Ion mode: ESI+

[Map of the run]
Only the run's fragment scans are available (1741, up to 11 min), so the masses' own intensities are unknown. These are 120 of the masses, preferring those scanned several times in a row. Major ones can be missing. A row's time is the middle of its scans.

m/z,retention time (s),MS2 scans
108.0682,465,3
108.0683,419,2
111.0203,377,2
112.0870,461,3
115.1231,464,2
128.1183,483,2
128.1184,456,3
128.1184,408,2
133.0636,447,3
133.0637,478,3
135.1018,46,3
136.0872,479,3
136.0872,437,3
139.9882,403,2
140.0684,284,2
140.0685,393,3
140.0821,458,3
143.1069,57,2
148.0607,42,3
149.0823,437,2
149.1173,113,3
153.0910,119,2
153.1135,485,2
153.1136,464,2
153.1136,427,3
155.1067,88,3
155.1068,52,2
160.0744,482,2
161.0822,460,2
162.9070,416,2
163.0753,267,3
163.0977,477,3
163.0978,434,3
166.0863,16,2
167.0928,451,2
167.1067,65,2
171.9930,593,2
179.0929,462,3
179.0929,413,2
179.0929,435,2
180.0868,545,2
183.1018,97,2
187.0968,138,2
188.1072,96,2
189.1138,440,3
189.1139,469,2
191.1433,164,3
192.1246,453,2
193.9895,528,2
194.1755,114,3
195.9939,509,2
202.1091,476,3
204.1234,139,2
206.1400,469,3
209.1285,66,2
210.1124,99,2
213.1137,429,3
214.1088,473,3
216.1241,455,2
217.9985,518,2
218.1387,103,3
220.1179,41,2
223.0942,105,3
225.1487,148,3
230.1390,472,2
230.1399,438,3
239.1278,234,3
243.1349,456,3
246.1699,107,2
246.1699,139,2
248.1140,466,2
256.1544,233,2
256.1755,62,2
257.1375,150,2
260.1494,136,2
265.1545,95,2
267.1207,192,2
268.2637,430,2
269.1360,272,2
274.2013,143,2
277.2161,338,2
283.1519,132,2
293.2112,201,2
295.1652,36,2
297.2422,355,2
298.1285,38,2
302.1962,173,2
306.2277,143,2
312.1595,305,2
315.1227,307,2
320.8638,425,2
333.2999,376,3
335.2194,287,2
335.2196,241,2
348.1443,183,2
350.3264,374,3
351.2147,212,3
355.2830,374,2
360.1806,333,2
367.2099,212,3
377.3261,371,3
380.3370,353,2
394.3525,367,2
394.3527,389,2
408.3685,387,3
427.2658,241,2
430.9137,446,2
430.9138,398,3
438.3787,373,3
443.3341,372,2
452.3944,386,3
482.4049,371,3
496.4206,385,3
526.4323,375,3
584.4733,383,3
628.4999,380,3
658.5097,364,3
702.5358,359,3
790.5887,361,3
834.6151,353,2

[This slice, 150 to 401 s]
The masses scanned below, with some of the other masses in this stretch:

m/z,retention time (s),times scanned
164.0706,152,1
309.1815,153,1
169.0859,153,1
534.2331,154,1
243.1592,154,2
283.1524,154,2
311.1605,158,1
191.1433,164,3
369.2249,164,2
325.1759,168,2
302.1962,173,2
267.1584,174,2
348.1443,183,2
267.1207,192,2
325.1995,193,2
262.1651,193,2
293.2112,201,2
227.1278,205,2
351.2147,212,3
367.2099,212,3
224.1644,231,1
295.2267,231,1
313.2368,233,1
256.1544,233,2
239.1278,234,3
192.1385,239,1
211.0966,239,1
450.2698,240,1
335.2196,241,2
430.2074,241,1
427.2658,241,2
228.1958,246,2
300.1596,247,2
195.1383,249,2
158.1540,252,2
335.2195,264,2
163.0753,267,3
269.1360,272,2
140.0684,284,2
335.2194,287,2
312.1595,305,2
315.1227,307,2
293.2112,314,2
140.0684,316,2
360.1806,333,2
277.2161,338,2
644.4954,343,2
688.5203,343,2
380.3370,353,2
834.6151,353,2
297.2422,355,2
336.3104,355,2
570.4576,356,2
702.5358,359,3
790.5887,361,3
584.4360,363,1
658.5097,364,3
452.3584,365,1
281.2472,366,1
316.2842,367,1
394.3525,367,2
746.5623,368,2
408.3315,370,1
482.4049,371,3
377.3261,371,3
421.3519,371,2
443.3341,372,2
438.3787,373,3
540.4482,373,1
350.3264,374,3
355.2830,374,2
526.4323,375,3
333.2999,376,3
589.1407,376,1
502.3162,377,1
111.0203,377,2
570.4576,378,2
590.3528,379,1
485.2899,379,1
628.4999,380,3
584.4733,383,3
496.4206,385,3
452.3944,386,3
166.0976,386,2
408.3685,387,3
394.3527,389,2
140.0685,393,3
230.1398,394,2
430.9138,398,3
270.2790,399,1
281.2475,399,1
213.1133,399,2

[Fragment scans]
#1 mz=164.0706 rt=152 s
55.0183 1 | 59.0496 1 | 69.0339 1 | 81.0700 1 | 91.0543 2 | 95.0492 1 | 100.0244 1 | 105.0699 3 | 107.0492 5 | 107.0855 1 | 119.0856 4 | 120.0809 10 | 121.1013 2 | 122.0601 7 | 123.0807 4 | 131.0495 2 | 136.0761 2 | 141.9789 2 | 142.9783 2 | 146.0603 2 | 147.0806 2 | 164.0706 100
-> Ion formula probably C9H10NO2+. Estimated probability 0.82.
Annotated peaks:
- 164.0706 C9H10NO2+ (precursor)
- 146.0603 C9H8NO+ (H2O lost)
- 136.0761 C8H10NO+ (CO lost)
- 122.0601 C7H8NO+ (C2H2O lost)
- 120.0809 C8H10N+ (CO2 lost)
- 107.0492 C7H7O+ (C2H3NO lost)
- 105.0699 C8H9+ (CHNO2 lost)
- 95.0492 C6H7O+ (C3H3NO lost)
- 91.0543 C7H7+ (C2H3NO2 lost)
- 81.0700 C6H9+ (C3HNO2 lost)
- 69.0339 C4H5O+ (C5H5NO lost)
- 59.0496 C3H7O+
- 55.0183 C3H3O+

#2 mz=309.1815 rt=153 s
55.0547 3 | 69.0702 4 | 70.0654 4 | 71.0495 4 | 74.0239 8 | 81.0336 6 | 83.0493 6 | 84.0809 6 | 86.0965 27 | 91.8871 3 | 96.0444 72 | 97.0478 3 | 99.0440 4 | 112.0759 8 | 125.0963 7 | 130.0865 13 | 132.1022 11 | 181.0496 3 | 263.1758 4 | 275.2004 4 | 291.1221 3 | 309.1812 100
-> Ion formula probably C16H25N2O4+. A better scan would help confirm this. Estimated probability 0.63.
Annotated peaks:
- 309.1812 C16H25N2O4+ (precursor)
- 263.1758 C15H23N2O2+ (CH2O2 lost)
- 181.0496 C9H9O4+
- 132.1022 C6H14NO2+
- 130.0865 C6H12NO2+
- 125.0963 C8H13O+
- 112.0759 C6H10NO+
- 99.0440 C5H7O2+
- 96.0444 C5H6NO+
- 86.0965 C5H12N+
- 84.0809 C5H10N+
- 83.0493 C5H7O+
- 81.0336 C5H5O+
- 74.0239 C2H4NO2+
- 71.0495 C4H7O+
- 70.0654 C4H8N+
- 69.0702 C5H9+
- 55.0547 C4H7+

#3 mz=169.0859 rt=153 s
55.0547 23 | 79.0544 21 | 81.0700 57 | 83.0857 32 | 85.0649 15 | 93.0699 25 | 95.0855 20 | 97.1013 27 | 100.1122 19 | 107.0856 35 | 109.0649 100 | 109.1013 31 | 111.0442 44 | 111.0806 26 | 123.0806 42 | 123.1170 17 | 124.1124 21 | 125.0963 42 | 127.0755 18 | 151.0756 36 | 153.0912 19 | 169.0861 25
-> Ion C9H13O3+, likely [M+H]+ of C9H12O3; structure open. A better scan would help confirm this. Estimated probability 0.77.
Annotated peaks:
- 169.0861 C9H13O3+ (precursor)
- 151.0756 C9H11O2+ (H2O lost)
- 127.0755 C7H11O2+ (C2H2O lost)
- 125.0963 C8H13O+ (CO2 lost)
- 123.0806 C8H11O+ (CH2O2 lost)
- 111.0806 C7H11O+ (C2H2O2 lost)
- 111.0442 C6H7O2+ (C3H6O lost)
- 109.0649 C7H9O+ (C2H4O2 lost)
- 107.0856 C8H11+ (CH2O3 lost)
- 97.1013 C7H13+ (C2O3 lost)
- 95.0855 C7H11+ (C2H2O3 lost)
- 93.0699 C7H9+ (C2H4O3 lost)
- 85.0649 C5H9O+ (C4H4O2 lost)
- 83.0857 C6H11+ (C3H2O3 lost)
- 81.0700 C6H9+ (C3H4O3 lost)
- 79.0544 C6H7+ (C3H6O3 lost)
- 55.0547 C4H7+

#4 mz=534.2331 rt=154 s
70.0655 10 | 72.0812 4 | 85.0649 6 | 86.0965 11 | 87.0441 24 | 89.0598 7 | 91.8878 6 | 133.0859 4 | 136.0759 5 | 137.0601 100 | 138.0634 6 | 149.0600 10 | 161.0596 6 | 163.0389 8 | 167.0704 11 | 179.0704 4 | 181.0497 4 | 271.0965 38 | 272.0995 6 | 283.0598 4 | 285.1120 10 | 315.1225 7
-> Ion C27H36NO10+, likely [M+NH4]+ of C27H32O10; structure open. Estimated probability 0.81.
Structure candidates for C27H32O10 [M+NH4]+, most likely first:
- COc1cc(C(O)C(CO)Oc2ccc(C(O)C(CO)c3ccc(O)c(OC)c3)cc2OC)ccc1O 0.32
- COc1cc(C(O)C(CO)Oc2ccc(C(O)C(CO)Oc3ccccc3OC)cc2OC)ccc1O 0.06
- none of these 0.62
Annotated peaks:
- 315.1225 C18H19O5+
- 285.1120 C17H17O4+
- 283.0598 C16H11O5+
- 271.0965 C16H15O4+
- 181.0497 C9H9O4+
- 179.0704 C10H11O3+
- 167.0704 C9H11O3+
- 163.0389 C9H7O3+
- 161.0596 C10H9O2+
- 149.0600 C9H9O2+
- 137.0601 C8H9O2+
- 133.0859 C6H13O3+
- 89.0598 C4H9O2+
- 87.0441 C4H7O2+
- 85.0649 C5H9O+

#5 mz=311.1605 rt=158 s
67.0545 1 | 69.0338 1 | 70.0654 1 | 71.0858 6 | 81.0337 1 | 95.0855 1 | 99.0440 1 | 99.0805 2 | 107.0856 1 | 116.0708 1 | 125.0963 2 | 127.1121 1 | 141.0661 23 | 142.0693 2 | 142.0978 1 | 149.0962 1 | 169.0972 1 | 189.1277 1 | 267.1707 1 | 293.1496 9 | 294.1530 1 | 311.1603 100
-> Ion C15H23N2O5+, likely [M+NH4]+ of C15H19NO5; structure open. Estimated probability 0.76. Class: Carboxylic acids and derivatives. A better scan would help confirm this.
Structure candidates for C15H19NO5 [M+NH4]+, most likely first:
- 2-(2-phenylbutanoylamino)pentanedioic acid, CCC(C(=O)NC(CCC(=O)O)C(=O)O)c1ccccc1 0.13
- 2-(4-phenylbutanoylamino)pentanedioic acid, O=C(O)CCC(NC(=O)CCCc1ccccc1)C(=O)O 0.10
- none of these 0.77
Annotated peaks:
- 311.1603 C15H23N2O5+ (precursor)
- 293.1496 C15H21N2O4+ (H2O lost)
- 267.1707 C14H23N2O3+ (CO2 lost)
- 141.0661 C6H9N2O2+
- 125.0963 C8H13O+
- 116.0708 C5H10NO2+
- 99.0805 C6H11O+
- 71.0858 C5H11+
- 70.0654 C4H8N+

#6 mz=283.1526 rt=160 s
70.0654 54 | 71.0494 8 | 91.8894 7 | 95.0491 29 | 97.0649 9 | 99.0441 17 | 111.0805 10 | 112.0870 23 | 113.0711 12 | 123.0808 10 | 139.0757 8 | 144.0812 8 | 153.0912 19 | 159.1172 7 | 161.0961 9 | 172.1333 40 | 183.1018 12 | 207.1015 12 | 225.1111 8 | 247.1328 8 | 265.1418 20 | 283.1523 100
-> Precursor loses H2O to 265.1418, 2 H2O to 247.1328. Low-mass fragments fit 172.1333 C9H18NO2+, 159.1172 C12H15+, 144.0812 C10H10N+, 139.0757 C8H11O2+, 123.0808 C8H11O+, 113.0711 C5H9N2O+, 112.0870 C5H10N3+, 111.0805 C7H11O+, 99.0441 C5H7O2+, 97.0649 C6H9O+, 95.0491 C6H7O+, 71.0494 C4H7O+, 70.0654 C4H8N+.

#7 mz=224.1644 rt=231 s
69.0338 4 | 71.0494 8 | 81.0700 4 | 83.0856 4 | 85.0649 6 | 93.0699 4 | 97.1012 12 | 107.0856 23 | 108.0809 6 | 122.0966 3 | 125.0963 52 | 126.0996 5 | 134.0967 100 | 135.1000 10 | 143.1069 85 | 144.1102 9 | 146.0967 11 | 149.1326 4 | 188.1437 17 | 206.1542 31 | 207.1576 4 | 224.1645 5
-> Ion formula C13H22NO2+; adduct and structure open. Estimated probability 1.00.
Annotated peaks:
- 224.1645 C13H22NO2+ (precursor)
- 206.1542 C13H20NO+ (H2O lost)
- 188.1437 C13H18N+ (2 H2O lost)
- 146.0967 C10H12N+
- 143.1069 C8H15O2+ (C5H7N lost)
- 134.0967 C9H12N+ (C4H10O2 lost)
- 125.0963 C8H13O+ (C5H9NO lost)
- 108.0809 C7H10N+
- 107.0856 C8H11+
- 97.1012 C7H13+
- 85.0649 C5H9O+
- 83.0856 C6H11+
- 71.0494 C4H7O+

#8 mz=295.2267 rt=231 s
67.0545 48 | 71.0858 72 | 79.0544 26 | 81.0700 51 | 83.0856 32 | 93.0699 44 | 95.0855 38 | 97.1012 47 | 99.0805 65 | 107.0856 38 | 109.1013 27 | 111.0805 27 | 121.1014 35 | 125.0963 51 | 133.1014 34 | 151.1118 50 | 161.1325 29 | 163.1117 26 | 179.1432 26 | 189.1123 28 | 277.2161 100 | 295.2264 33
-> Ion formula C18H31O3+; adduct and structure open. Estimated probability 1.00. Class: Fatty Acyls.
Annotated peaks:
- 295.2264 C18H31O3+ (precursor)
- 277.2161 C18H29O2+ (H2O lost)
- 179.1432 C12H19O+
- 163.1117 C11H15O+
- 161.1325 C12H17+
- 151.1118 C10H15O+
- 133.1014 C10H13+
- 125.0963 C8H13O+
- 121.1014 C9H13+
- 111.0805 C7H11O+
- 109.1013 C8H13+
- 107.0856 C8H11+
- 99.0805 C6H11O+
- 97.1012 C7H13+
- 95.0855 C7H11+
- 93.0699 C7H9+
- 83.0856 C6H11+
- 81.0700 C6H9+
- 79.0544 C6H7+
- 71.0858 C5H11+
- 67.0545 C5H7+

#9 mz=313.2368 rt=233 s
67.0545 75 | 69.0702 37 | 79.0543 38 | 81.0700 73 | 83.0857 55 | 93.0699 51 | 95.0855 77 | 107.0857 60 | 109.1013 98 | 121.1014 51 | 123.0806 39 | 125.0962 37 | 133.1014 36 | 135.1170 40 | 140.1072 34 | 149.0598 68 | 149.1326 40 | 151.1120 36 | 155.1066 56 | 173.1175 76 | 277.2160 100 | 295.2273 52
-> Ion formula C18H33O4+; adduct and structure open. Estimated probability 1.00.
Annotated peaks:
- 295.2273 C18H31O3+ (H2O lost)
- 277.2160 C18H29O2+ (2 H2O lost)
- 173.1175 C9H17O3+
- 155.1066 C9H15O2+
- 151.1120 C10H15O+
- 149.1326 C11H17+
- 149.0598 C9H9O2+
- 135.1170 C10H15+
- 133.1014 C10H13+
- 125.0962 C8H13O+
- 123.0806 C8H11O+
- 121.1014 C9H13+
- 109.1013 C8H13+
- 107.0857 C8H11+
- 95.0855 C7H11+
- 93.0699 C7H9+
- 83.0857 C6H11+
- 81.0700 C6H9+
- 79.0543 C6H7+
- 69.0702 C5H9+
- 67.0545 C5H7+

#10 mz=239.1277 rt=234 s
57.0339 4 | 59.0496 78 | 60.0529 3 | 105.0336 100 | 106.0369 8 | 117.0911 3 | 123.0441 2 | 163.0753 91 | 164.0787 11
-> Ion C13H19O4+, likely [M+H]+ of C13H18O4; structure open. Estimated probability 0.99. Class: Benzene and substituted derivatives.
Structure candidates for C13H18O4 [M+H]+, most likely first:
- 1-(1-hydroxypropan-2-yloxy)propan-2-yl benzoate, CC(CO)OCC(C)OC(=O)c1ccccc1 0.05
- 3-(3-hydroxypropoxy)propyl benzoate, O=C(OCCCOCCCO)c1ccccc1 0.04
- 1-(2-hydroxypropoxy)propan-2-yl benzoate, CC(O)COCC(C)OC(=O)c1ccccc1 0.03
- none of these 0.88
Annotated peaks:
- 163.0753 C10H11O2+ (C3H8O2 lost)
- 105.0336 C7H5O+
- 59.0496 C3H7O+

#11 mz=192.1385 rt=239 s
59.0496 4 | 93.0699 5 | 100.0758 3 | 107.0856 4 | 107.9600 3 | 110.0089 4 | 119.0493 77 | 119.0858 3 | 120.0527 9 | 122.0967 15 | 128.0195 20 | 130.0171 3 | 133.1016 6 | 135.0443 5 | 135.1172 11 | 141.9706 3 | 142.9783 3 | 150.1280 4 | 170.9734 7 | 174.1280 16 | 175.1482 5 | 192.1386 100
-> Ion C12H18NO+, likely [M+H]+ of C12H17NO; structure open. Estimated probability 0.75.
Structure candidates for C12H17NO [M+H]+, most likely first:
- DEET, CCN(CC)C(=O)c1cccc(C)c1 0.28
- N,N-diethyl-4-methylbenzamide, CCN(CC)C(=O)c1ccc(C)cc1 0.08
- none of these 0.64
Annotated peaks:
- 192.1386 C12H18NO+ (precursor)
- 174.1280 C12H16N+ (H2O lost)
- 150.1280 C10H16N+ (C2H2O lost)
- 135.1172 C10H15+ (C2H3NO lost)
- 133.1016 C10H13+ (C2H5NO lost)
- 122.0967 C8H12N+ (C4H6O lost)
- 119.0858 C9H11+ (C3H7NO lost)
- 119.0493 C8H7O+ (C4H11N lost)
- 107.0856 C8H11+ (C4H7NO lost)
- 100.0758 C5H10NO+ (C7H8 lost)
- 93.0699 C7H9+ (C5H9NO lost)
- 59.0496 C3H7O+

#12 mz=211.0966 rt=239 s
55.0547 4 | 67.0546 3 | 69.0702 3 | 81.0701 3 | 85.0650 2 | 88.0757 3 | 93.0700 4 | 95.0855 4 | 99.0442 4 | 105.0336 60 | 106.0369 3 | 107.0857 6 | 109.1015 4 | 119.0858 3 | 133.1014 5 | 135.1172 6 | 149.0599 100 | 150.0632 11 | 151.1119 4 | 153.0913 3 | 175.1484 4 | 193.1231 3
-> Ion C11H15O4+, likely [M+H]+ of C11H14O4; structure open. Estimated probability 0.95. Class: Benzene and substituted derivatives.
Structure candidates for C11H14O4 [M+H]+, most likely first:
- 2-(2-Hydroxyethoxy)ethyl benzoate, O=C(OCCOCCO)c1ccccc1 0.52
- none of these 0.48
Annotated peaks:
- 149.0599 C9H9O2+ (C2H6O2 lost)
- 133.1014 C10H13+ (CH2O4 lost)
- 107.0857 C8H11+
- 105.0336 C7H5O+
- 99.0442 C5H7O2+
- 95.0855 C7H11+

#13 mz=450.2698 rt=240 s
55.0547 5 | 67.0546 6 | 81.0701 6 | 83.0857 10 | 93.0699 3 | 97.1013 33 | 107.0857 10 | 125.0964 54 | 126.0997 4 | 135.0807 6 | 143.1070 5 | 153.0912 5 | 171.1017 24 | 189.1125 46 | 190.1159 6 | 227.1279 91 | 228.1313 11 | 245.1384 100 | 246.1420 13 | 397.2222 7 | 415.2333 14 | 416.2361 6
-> Ion formula probably C21H40NO9+.
Annotated peaks:
- 415.2333 C21H35O8+ (H2O + NH3 lost)
- 397.2222 C21H33O7+ (2 H2O + NH3 lost)
- 245.1384 C12H21O5+
- 227.1279 C12H19O4+
- 189.1125 C9H17O4+
- 171.1017 C9H15O3+
- 153.0912 C9H13O2+
- 143.1070 C8H15O2+
- 135.0807 C9H11O+
- 125.0964 C8H13O+
- 107.0857 C8H11+
- 97.1013 C7H13+
- 83.0857 C6H11+
- 81.0701 C6H9+
- 67.0546 C5H7+
- 55.0547 C4H7+

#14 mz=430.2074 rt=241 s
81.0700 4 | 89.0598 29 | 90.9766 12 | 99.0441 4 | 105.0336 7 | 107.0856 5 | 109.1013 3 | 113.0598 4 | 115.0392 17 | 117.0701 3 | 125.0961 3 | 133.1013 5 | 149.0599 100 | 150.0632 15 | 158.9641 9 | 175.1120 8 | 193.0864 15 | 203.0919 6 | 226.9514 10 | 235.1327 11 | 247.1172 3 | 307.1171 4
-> Ion C20H32NO9+, likely [M+NH4]+ of C20H28O9; structure open. Estimated probability 0.96.
Structure candidates for C20H28O9 [M+NH4]+, most likely first:
- O=C(CCCC(=O)OCCOCCOC(=O)c1ccccc1)OCCOCCO (in silico) 0.12
- none of these 0.88
Annotated peaks:
- 235.1327 C14H19O3+
- 203.0919 C9H15O5+
- 193.0864 C11H13O3+
- 175.1120 C12H15O+
- 149.0599 C9H9O2+
- 133.1013 C10H13+
- 115.0392 C5H7O3+
- 113.0598 C6H9O2+
- 107.0856 C8H11+
- 105.0336 C7H5O+
- 89.0598 C4H9O2+

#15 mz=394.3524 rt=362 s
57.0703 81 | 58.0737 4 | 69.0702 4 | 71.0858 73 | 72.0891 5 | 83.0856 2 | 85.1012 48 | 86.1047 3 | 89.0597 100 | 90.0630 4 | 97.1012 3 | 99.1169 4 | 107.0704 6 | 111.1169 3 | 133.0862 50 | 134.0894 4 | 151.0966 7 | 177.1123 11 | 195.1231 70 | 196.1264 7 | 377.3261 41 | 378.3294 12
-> Ion C21H48NO5+, likely [M+NH4]+ of C21H44O5; structure open. Estimated probability 0.99.
Annotated peaks:
- 377.3261 C21H45O5+ (NH3 lost)
- 195.1231 C8H19O5+
- 151.0966 C6H15O4+
- 107.0704 C4H11O3+
- 99.1169 C7H15+
- 85.1012 C6H13+
- 71.0858 C5H11+
- 69.0702 C5H9+
- 57.0703 C4H9+

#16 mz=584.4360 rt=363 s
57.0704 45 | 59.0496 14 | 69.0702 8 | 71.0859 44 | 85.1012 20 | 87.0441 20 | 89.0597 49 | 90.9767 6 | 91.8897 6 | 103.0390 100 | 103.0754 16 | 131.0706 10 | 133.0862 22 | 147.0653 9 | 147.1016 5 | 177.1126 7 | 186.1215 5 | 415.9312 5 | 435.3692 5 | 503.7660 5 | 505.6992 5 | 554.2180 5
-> Ion C29H62NO10+, likely [M+NH4]+ of C29H58O10; structure open. Estimated probability 0.97. Class: Carboxylic acids and derivatives.
Structure candidates for C29H58O10 [M+NH4]+, most likely first:
- CCCCCCCCCCCCCOCCOCCOCCOCCOCCOCCOCCOCC(=O)O 0.50
- none of these 0.50
Annotated peaks:
- 435.3692 C24H51O6+
- 177.1126 C8H17O4+
- 147.1016 C7H15O3+
- 147.0653 C6H11O4+
- 133.0862 C6H13O3+
- 131.0706 C6H11O3+
- 103.0754 C5H11O2+
- 103.0390 C4H7O3+
- 89.0597 C4H9O2+
- 87.0441 C4H7O2+
- 85.1012 C6H13+
- 71.0859 C5H11+
- 69.0702 C5H9+
- 59.0496 C3H7O+
- 57.0704 C4H9+

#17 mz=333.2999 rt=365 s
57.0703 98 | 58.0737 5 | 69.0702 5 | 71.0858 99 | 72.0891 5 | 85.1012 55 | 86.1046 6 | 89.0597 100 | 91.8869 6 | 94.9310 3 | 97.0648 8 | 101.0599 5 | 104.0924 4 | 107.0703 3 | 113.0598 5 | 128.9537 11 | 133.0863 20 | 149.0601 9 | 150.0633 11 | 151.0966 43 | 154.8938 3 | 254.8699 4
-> [M+H]+ of C19H40O4; a weak lead is 2-[2-(2-tridecoxyethoxy)ethoxy]ethanol, CCCCCCCCCCCCCOCCOCCOCCO or something close to it. Estimated probability 0.64.
Annotated peaks:
- 151.0966 C6H15O4+
- 113.0598 C6H9O2+
- 101.0599 C5H9O2+
- 97.0648 C6H9O+
- 85.1012 C6H13+
- 71.0858 C5H11+
- 69.0702 C5H9+
- 57.0703 C4H9+

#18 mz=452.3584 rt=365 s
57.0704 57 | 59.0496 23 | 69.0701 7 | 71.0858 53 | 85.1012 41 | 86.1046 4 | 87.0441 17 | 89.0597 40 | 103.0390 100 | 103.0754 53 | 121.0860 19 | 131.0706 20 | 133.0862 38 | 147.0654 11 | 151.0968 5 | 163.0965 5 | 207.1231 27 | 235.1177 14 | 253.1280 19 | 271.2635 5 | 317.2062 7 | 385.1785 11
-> Ion C23H50NO7+, likely [M+NH4]+ of C23H46O7; structure open. Estimated probability 0.98. Class: Carboxylic acids and derivatives.
Annotated peaks:
- 271.2635 C17H35O2+
- 253.1280 C10H21O7+
- 235.1177 C10H19O6+
- 207.1231 C9H19O5+
- 163.0965 C7H15O4+
- 151.0968 C6H15O4+
- 147.0654 C6H11O4+
- 133.0862 C6H13O3+
- 131.0706 C6H11O3+
- 121.0860 C5H13O3+
- 103.0754 C5H11O2+
- 103.0390 C4H7O3+
- 89.0597 C4H9O2+
- 87.0441 C4H7O2+
- 85.1012 C6H13+
- 71.0858 C5H11+
- 69.0701 C5H9+
- 59.0496 C3H7O+
- 57.0704 C4H9+

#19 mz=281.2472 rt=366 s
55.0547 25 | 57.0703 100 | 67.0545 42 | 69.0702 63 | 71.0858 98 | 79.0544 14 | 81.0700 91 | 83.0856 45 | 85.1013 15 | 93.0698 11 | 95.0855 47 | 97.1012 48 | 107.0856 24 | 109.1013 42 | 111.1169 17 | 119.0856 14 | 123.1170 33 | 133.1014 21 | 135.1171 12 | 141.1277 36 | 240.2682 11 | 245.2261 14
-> Ion formula C18H33O2+; adduct and structure open. Estimated probability 1.00.
Annotated peaks:
- 245.2261 C18H29+ (2 H2O lost)
- 141.1277 C9H17O+
- 135.1171 C10H15+
- 133.1014 C10H13+
- 123.1170 C9H15+
- 119.0856 C9H11+
- 111.1169 C8H15+
- 109.1013 C8H13+
- 107.0856 C8H11+
- 97.1012 C7H13+
- 95.0855 C7H11+
- 93.0698 C7H9+
- 85.1013 C6H13+
- 83.0856 C6H11+
- 81.0700 C6H9+
- 79.0544 C6H7+
- 71.0858 C5H11+
- 69.0702 C5H9+
- 67.0545 C5H7+
- 57.0703 C4H9+
- 55.0547 C4H7+

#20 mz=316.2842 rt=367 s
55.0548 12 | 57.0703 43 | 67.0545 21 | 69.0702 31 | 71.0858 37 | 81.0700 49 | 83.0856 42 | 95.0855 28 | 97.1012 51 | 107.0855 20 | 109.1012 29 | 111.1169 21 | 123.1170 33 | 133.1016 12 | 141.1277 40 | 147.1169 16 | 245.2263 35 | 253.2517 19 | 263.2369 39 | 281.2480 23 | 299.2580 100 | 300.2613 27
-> Ion formula C18H38NO3+; adduct and structure open. Estimated probability 1.00. Class: Fatty Acyls.
Annotated peaks:
- 299.2580 C18H35O3+ (NH3 lost)
- 281.2480 C18H33O2+ (H2O + NH3 lost)
- 263.2369 C18H31O+ (2 H2O + NH3 lost)
- 245.2263 C18H29+
- 147.1169 C11H15+
- 141.1277 C9H17O+
- 133.1016 C10H13+
- 123.1170 C9H15+
- 111.1169 C8H15+
- 109.1012 C8H13+
- 107.0855 C8H11+
- 97.1012 C7H13+
- 95.0855 C7H11+
- 83.0856 C6H11+
- 81.0700 C6H9+
- 71.0858 C5H11+
- 69.0702 C5H9+
- 67.0545 C5H7+
- 57.0703 C4H9+
- 55.0548 C4H7+

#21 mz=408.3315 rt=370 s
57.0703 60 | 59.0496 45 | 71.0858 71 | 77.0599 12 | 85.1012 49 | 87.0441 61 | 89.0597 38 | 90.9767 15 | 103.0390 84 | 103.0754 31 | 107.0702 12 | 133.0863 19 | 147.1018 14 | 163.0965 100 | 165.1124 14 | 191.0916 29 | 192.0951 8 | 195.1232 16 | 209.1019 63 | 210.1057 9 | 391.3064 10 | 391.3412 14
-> Ion C21H46NO6+, likely [M+NH4]+ of C21H42O6; structure open. Estimated probability 0.98. Class: Carboxylic acids and derivatives.
Annotated peaks:
- 391.3064 C21H43O6+ (NH3 lost)
- 209.1019 C8H17O6+
- 195.1232 C8H19O5+
- 191.0916 C8H15O5+
- 165.1124 C7H17O4+
- 163.0965 C7H15O4+
- 147.1018 C7H15O3+
- 107.0702 C4H11O3+
- 103.0754 C5H11O2+
- 103.0390 C4H7O3+
- 87.0441 C4H7O2+
- 85.1012 C6H13+
- 77.0599 C3H9O2+
- 71.0858 C5H11+
- 59.0496 C3H7O+
- 57.0703 C4H9+

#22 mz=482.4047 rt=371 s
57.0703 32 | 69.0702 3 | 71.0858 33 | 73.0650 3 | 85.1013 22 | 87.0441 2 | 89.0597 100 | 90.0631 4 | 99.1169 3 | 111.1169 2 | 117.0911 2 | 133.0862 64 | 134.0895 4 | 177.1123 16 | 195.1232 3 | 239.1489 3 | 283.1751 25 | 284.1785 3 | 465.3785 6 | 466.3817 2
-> Ion C25H56NO7+, likely [M+NH4]+ of C25H52O7; structure open. Estimated probability 1.00. Class: Organooxygen compounds.
Annotated peaks:
- 465.3785 C25H53O7+ (NH3 lost)
- 283.1751 C12H27O7+
- 85.1013 C6H13+
- 71.0858 C5H11+
- 57.0703 C4H9+

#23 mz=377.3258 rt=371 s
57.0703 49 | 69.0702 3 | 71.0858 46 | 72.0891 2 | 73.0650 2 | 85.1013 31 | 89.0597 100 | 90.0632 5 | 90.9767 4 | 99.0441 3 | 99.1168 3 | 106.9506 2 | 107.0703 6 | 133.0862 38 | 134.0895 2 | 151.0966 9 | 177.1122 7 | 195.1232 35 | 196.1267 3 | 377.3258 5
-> Comes out with scan 15, and the two masses fit one molecule, C21H44O5, as [M+NH4]+ there and [M+H]+ here. [M+H]+ of C21H44O5; a weak lead is 2-[2-[2-(2-tridecoxyethoxy)ethoxy]ethoxy]ethanol, CCCCCCCCCCCCCOCCOCCOCCOCCO or something close to it. Estimated probability 0.58. Class: Organooxygen compounds.
Annotated peaks:
- 377.3258 C21H45O5+ (precursor)
- 195.1232 C8H19O5+
- 151.0966 C6H15O4+
- 107.0703 C4H11O3+
- 85.1013 C6H13+
- 71.0858 C5H11+
- 57.0703 C4H9+

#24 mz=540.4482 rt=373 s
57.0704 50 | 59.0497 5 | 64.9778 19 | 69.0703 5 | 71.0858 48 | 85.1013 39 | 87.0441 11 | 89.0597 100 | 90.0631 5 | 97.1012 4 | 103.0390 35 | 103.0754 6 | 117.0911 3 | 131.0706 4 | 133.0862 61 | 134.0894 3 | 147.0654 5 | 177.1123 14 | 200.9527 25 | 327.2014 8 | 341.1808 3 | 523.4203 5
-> Ion C28H62NO8+, likely [M+NH4]+ of C28H58O8; structure open. Estimated probability 0.98. Class: Organooxygen compounds.
Structure candidates for C28H58O8 [M+NH4]+, most likely first:
- CCCCCCCCCCCCCCOCCOCCOCCOCCOCCOCCOCCO 0.48
- none of these 0.52
Annotated peaks:
- 523.4203 C28H59O8+ (NH3 lost)
- 327.2014 C14H31O8+
- 147.0654 C6H11O4+
- 131.0706 C6H11O3+
- 103.0754 C5H11O2+
- 103.0390 C4H7O3+
- 87.0441 C4H7O2+
- 85.1013 C6H13+
- 71.0858 C5H11+
- 69.0703 C5H9+
- 59.0497 C3H7O+
- 57.0704 C4H9+

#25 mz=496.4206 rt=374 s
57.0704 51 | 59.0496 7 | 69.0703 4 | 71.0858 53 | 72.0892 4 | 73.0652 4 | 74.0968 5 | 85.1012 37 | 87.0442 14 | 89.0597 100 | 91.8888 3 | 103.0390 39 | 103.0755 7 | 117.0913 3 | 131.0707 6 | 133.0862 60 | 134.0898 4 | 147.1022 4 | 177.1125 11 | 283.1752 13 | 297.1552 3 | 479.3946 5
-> Ion C26H58NO7+, likely [M+NH4]+ of C26H54O7; structure open. Estimated probability 0.99.
Structure candidates for C26H54O7 [M+NH4]+, most likely first:
- 3,6,9,12,15,18-Hexaoxadotriacontan-1-ol, CCCCCCCCCCCCCCOCCOCCOCCOCCOCCOCCO 0.48
- none of these 0.52
Annotated peaks:
- 479.3946 C26H55O7+ (NH3 lost)
- 283.1752 C12H27O7+
- 147.1022 C7H15O3+
- 131.0707 C6H11O3+
- 103.0755 C5H11O2+
- 103.0390 C4H7O3+
- 87.0442 C4H7O2+
- 85.1012 C6H13+
- 71.0858 C5H11+
- 59.0496 C3H7O+
- 57.0704 C4H9+

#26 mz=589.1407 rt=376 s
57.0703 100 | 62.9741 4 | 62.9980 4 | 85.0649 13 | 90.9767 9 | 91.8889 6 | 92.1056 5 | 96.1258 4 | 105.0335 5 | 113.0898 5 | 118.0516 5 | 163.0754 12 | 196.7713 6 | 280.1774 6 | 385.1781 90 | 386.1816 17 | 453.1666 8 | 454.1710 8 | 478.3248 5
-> Low-mass fragments fit 85.0649 C5H9O+, 57.0703 C4H9+.

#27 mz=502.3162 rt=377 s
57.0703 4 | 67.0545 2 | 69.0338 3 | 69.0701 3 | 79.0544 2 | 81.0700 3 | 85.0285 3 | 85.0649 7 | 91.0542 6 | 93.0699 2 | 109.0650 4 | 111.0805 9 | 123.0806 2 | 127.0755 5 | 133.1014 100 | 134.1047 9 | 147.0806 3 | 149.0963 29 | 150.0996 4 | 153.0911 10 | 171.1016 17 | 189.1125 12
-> Level 3: C29H40O6 | [M+NH4]+ | CCCc1ccc(C2OC(C(O)CO)C3OC(c4ccc(CCC)cc4)OC(CCC)C3O2)cc1 or isomer.
Annotated peaks:
- 189.1125 C9H17O4+
- 171.1016 C9H15O3+
- 153.0911 C9H13O2+
- 149.0963 C10H13O+
- 147.0806 C10H11O+
- 133.1014 C10H13+
- 109.0650 C7H9O+
- 91.0542 C7H7+
- 85.0649 C5H9O+
- 79.0544 C6H7+

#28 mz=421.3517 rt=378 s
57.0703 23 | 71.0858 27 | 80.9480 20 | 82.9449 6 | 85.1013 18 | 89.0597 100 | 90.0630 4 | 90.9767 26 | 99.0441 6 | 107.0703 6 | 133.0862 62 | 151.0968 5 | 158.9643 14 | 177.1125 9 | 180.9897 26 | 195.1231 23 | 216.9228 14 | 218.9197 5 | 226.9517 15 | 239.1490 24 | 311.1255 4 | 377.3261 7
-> Ion C23H49O6+, likely [M+H]+ of C23H48O6; structure open. Estimated probability 0.96. Class: Organooxygen compounds.
Structure candidates for C23H48O6 [M+H]+, most likely first:
- 2-[2-[2-[2-(2-tridecoxyethoxy)ethoxy]ethoxy]ethoxy]ethanol, CCCCCCCCCCCCCOCCOCCOCCOCCOCCO 0.48
- none of these 0.52
Annotated peaks:
- 377.3261 C21H45O5+ (C2H4O lost)
- 239.1490 C10H23O6+
- 195.1231 C8H19O5+
- 151.0968 C6H15O4+
- 107.0703 C4H11O3+
- 99.0441 C5H7O2+
- 85.1013 C6H13+
- 71.0858 C5H11+
- 57.0703 C4H9+

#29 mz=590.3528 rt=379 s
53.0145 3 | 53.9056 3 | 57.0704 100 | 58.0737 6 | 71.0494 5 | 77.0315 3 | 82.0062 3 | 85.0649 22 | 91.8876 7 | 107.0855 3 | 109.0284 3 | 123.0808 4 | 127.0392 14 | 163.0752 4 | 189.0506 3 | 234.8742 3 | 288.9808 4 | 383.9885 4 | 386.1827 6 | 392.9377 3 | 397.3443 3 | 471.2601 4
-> Low-mass fragments fit 127.0392 C6H7O3+, 85.0649 C5H9O+, 57.0704 C4H9+.

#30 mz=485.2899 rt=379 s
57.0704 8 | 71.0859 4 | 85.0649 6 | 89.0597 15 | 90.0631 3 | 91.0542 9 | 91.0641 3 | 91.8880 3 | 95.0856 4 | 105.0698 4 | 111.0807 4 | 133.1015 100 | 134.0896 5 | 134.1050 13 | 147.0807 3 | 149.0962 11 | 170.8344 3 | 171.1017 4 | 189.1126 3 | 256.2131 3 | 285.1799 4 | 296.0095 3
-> Comes out with scan 27, and the two masses fit one molecule, C29H40O6, as [M+NH4]+ there and [M+H]+ here. [M+H]+ of C29H40O6, probably CCCc1ccc(C2OC(C(O)CO)C3OC(c4ccc(CCC)cc4)OC(CCC)C3O2)cc1. Estimated probability 0.71.
Structure candidates for C29H40O6 [M+H]+, most likely first:
- CCCc1ccc(C2OC(C(O)CO)C3OC(c4ccc(CCC)cc4)OC(CCC)C3O2)cc1 0.71
- none of these 0.29
Annotated peaks:
- 171.1017 C9H15O3+
- 149.0962 C10H13O+
- 133.1015 C10H13+
- 91.0542 C7H7+ benzyl/tropylium
- 85.0649 C5H9O+
- 57.0704 C4H9+

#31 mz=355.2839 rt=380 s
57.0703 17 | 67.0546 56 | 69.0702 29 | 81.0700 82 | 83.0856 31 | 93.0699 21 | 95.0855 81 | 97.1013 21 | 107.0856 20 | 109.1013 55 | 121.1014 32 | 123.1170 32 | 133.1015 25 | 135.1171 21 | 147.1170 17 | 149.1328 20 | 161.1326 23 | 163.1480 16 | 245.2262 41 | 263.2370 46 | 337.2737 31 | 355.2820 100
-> This mass peaks at the same time as that of scan 17, and together they fit one molecule, C19H40O4, as [M+H]+ there and [M+Na]+ here. Without that clue: Level 3: C21H38O4 | [M+H]+ | MG 18:2 or isomer. Double-bond position and branching are not determined. Class: monoacylglycerol.
Annotated peaks:
- 355.2820 C21H39O4+ (precursor)
- 337.2737 C21H37O3+ (H2O lost)
- 263.2370 C18H31O+ (C3H8O3 lost)
- 245.2262 C18H29+
- 163.1480 C12H19+
- 161.1326 C12H17+
- 149.1328 C11H17+
- 147.1170 C11H15+
- 135.1171 C10H15+
- 133.1015 C10H13+
- 123.1170 C9H15+
- 121.1014 C9H13+
- 109.1013 C8H13+
- 107.0856 C8H11+
- 97.1013 C7H13+
- 95.0855 C7H11+
- 93.0699 C7H9+
- 83.0856 C6H11+
- 81.0700 C6H9+

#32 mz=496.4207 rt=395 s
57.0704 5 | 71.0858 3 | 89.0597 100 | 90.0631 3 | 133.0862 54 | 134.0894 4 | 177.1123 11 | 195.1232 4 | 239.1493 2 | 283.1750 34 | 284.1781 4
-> Ion C26H58NO7+, likely [M+NH4]+ of C26H54O7; structure open. Estimated probability 0.91. Class: Organooxygen compounds.
Annotated peaks:
- 283.1750 C12H27O7+
- 57.0704 C4H9+

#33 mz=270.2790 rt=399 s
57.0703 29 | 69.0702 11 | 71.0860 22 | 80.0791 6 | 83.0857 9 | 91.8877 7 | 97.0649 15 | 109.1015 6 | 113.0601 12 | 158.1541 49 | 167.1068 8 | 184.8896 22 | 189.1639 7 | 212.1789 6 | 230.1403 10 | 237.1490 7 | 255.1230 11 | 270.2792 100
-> Ion formula C17H36NO+; adduct and structure open. Estimated probability 0.92.
Structure candidates for C17H35NO [M+H]+, most likely first:
- Capsi-amide, CC(=O)NCCCCCCCCCCCCC(C)C 0.11
- N,N-bis(6-methylheptyl)formamide, CC(C)CCCCCN(C=O)CCCCCC(C)C 0.05
- N-Methyl hexadecanamide, CCCCCCCCCCCCCCCC(=O)NC 0.05
- none of these 0.79
Annotated peaks:
- 270.2792 C17H36NO+ (precursor)
- 158.1541 C9H20NO+
- 109.1015 C8H13+
- 97.0649 C6H9O+
- 83.0857 C6H11+
- 71.0860 C5H11+
- 69.0702 C5H9+
- 57.0703 C4H9+

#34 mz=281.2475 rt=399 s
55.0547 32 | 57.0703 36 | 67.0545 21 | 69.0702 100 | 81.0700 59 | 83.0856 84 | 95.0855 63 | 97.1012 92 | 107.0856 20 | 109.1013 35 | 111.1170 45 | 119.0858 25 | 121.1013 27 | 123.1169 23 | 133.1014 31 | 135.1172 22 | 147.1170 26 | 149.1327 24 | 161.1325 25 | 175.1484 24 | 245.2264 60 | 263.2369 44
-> Ion formula C18H33O2+; adduct and structure open. Estimated probability 1.00.
Annotated peaks:
- 263.2369 C18H31O+ (H2O lost)
- 245.2264 C18H29+ (2 H2O lost)
- 149.1327 C11H17+
- 147.1170 C11H15+
- 135.1172 C10H15+
- 133.1014 C10H13+
- 123.1169 C9H15+
- 121.1013 C9H13+
- 119.0858 C9H11+
- 111.1170 C8H15+
- 109.1013 C8H13+
- 107.0856 C8H11+
- 97.1012 C7H13+
- 95.0855 C7H11+
- 83.0856 C6H11+
- 81.0700 C6H9+
- 69.0702 C5H9+
- 67.0545 C5H7+
- 57.0703 C4H9+
- 55.0547 C4H7+

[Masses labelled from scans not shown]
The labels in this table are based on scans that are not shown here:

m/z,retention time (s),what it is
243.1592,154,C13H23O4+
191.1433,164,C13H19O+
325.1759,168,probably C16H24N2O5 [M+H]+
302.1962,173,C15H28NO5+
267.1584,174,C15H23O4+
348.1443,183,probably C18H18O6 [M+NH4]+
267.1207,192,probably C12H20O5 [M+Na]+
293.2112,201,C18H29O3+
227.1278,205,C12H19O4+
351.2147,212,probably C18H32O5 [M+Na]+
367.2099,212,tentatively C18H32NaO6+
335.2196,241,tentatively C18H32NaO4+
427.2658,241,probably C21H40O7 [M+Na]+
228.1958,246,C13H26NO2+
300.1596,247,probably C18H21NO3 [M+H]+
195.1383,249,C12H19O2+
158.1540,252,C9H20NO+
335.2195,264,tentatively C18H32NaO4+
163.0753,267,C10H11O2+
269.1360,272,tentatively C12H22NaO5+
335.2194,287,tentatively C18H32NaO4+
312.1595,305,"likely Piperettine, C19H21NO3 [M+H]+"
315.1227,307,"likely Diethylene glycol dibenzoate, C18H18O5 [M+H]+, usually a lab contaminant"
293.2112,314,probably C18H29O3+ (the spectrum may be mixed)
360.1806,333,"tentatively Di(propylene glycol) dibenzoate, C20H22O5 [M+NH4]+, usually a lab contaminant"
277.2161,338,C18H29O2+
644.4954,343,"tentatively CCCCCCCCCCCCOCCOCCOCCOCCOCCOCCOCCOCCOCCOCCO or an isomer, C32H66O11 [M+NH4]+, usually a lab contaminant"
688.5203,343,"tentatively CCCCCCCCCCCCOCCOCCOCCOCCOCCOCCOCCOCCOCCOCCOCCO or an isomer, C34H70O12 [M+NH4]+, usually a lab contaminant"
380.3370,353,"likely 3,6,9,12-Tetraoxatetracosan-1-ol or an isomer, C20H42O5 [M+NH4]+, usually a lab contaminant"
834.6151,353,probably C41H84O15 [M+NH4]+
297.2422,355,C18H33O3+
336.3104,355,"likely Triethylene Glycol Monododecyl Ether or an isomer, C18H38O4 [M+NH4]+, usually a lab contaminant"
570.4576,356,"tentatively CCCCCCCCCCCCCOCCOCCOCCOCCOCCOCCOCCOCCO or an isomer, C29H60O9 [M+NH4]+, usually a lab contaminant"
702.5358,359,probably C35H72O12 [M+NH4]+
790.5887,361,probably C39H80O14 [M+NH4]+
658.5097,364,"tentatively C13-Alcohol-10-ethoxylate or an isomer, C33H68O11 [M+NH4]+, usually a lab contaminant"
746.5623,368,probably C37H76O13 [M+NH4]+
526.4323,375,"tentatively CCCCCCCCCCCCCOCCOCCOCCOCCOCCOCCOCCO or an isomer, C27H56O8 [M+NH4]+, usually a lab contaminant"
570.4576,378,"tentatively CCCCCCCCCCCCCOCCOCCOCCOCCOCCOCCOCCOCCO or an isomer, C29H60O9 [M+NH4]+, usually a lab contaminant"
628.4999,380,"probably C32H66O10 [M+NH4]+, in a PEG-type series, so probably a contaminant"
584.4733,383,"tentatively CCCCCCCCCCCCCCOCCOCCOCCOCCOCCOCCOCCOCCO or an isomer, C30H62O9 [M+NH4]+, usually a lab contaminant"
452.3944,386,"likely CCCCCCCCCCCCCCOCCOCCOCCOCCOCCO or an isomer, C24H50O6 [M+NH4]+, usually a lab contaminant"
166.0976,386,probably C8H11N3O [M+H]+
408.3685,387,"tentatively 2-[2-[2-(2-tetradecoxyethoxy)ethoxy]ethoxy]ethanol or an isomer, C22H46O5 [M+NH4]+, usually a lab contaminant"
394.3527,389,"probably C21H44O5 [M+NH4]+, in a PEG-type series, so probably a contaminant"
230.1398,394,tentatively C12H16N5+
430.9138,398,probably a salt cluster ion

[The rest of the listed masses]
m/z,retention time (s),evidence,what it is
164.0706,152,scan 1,tentatively C9H10NO2+
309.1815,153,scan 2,tentatively C16H25N2O4+
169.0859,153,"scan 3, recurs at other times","probably C9H12O3 [M+H]+ (perhaps background, or a peak's tail)"
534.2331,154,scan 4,probably C27H32O10 [M+NH4]+
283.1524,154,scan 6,not assigned
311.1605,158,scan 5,probably C15H19NO5 [M+NH4]+
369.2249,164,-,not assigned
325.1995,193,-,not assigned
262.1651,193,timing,probably [M+NH4]+ of the molecule that gives 267.1207 (C12H20O5)
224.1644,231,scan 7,C13H22NO2+
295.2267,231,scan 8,C18H31O3+
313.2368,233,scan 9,C18H33O4+
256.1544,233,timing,probably [M+NH4]+ of the molecule that gives 239.1278 (C13H18O4)
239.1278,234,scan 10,probably C13H18O4 [M+H]+
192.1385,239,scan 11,probably C12H17NO [M+H]+
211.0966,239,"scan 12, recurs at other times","probably C11H14O4 [M+H]+ (perhaps background, or a peak's tail)"
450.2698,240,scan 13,tentatively C21H40NO9+
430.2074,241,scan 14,probably C20H28O9 [M+NH4]+
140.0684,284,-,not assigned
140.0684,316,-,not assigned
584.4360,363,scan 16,probably C29H58O10 [M+NH4]+
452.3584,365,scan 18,probably C23H46O7 [M+NH4]+
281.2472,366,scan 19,C18H33O2+
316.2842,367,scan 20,C18H38NO3+
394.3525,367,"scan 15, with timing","probably [M+NH4]+ of the molecule that gives 377.3261 (C21H44O5), usually a lab contaminant"
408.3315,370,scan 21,probably C21H42O6 [M+NH4]+
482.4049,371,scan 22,"probably C25H52O7 [M+NH4]+, in a PEG-type series, so probably a contaminant"
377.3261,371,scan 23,"tentatively 2-[2-[2-(2-tridecoxyethoxy)ethoxy]ethoxy]ethanol or an isomer, C21H44O5 [M+H]+, usually a lab contaminant"
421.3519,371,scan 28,probably C23H48O6 [M+H]+
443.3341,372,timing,probably [M+Na]+ of the molecule that gives 421.3519 (C23H48O6)
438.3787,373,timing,probably [M+NH4]+ of the molecule that gives 421.3519 (C23H48O6)
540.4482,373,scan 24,"probably C28H58O8 [M+NH4]+, in a PEG-type series, so probably a contaminant"
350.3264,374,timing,"probably [M+NH4]+ of the molecule that gives 333.2999 (tentatively 2-[2-(2-tridecoxyethoxy)ethoxy]ethanol or an isomer), usually a lab contaminant"
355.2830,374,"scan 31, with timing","tentatively MG 18:2 or an isomer, C21H38O4 [M+H]+, though it may just be [M+Na]+ of the molecule that gives 333.2999 (tentatively 2-[2-(2-tridecoxyethoxy)ethoxy]ethanol or an isomer), usually a lab contaminant"
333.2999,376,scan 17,"tentatively 2-[2-(2-tridecoxyethoxy)ethoxy]ethanol or an isomer, C19H40O4 [M+H]+, usually a lab contaminant"
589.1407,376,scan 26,not assigned
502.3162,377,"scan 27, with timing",probably [M+NH4]+ of the molecule that gives 485.2899 (C29H40O6)
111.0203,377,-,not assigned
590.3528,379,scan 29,not assigned
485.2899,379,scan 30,"likely CCCc1ccc(C2OC(C(O)CO)C3OC(c4ccc(CCC)cc4)OC(CCC)C3O2)cc1, C29H40O6 [M+H]+"
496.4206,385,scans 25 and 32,"probably C26H54O7 [M+NH4]+, in a PEG-type series, so probably a contaminant"
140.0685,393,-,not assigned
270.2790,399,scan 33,C17H36NO+
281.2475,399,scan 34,C18H33O2+
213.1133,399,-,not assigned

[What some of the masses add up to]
- At 192 s, 2 masses probably come from one molecule, C12H20O5: 267.1207 [M+Na]+ and 262.1651 [M+NH4]+.
- At 234 s, 2 masses probably come from one molecule, C13H18O4: 239.1278 [M+H]+ and 256.1544 [M+NH4]+.
- At 371 s, 2 masses probably come from one molecule, tentatively 2-[2-[2-(2-tridecoxyethoxy)ethoxy]ethoxy]ethanol or an isomer (C21H44O5), usually a lab contaminant: 377.3261 [M+H]+ and 394.3525 [M+NH4]+.
- At 371 s, 3 masses probably come from one molecule, C23H48O6: 421.3519 [M+H]+, 443.3341 [M+Na]+ and 438.3787 [M+NH4]+.
- At 376 s, 2 masses probably come from one molecule, tentatively 2-[2-(2-tridecoxyethoxy)ethoxy]ethanol or an isomer (C19H40O4), usually a lab contaminant: 333.2999 [M+H]+ and 350.3264 [M+NH4]+.
- At 379 s, 2 masses probably come from one molecule, likely CCCc1ccc(C2OC(C(O)CO)C3OC(c4ccc(CCC)cc4)OC(CCC)C3O2)cc1 (C29H40O6): 485.2899 [M+H]+ and 502.3162 [M+NH4]+.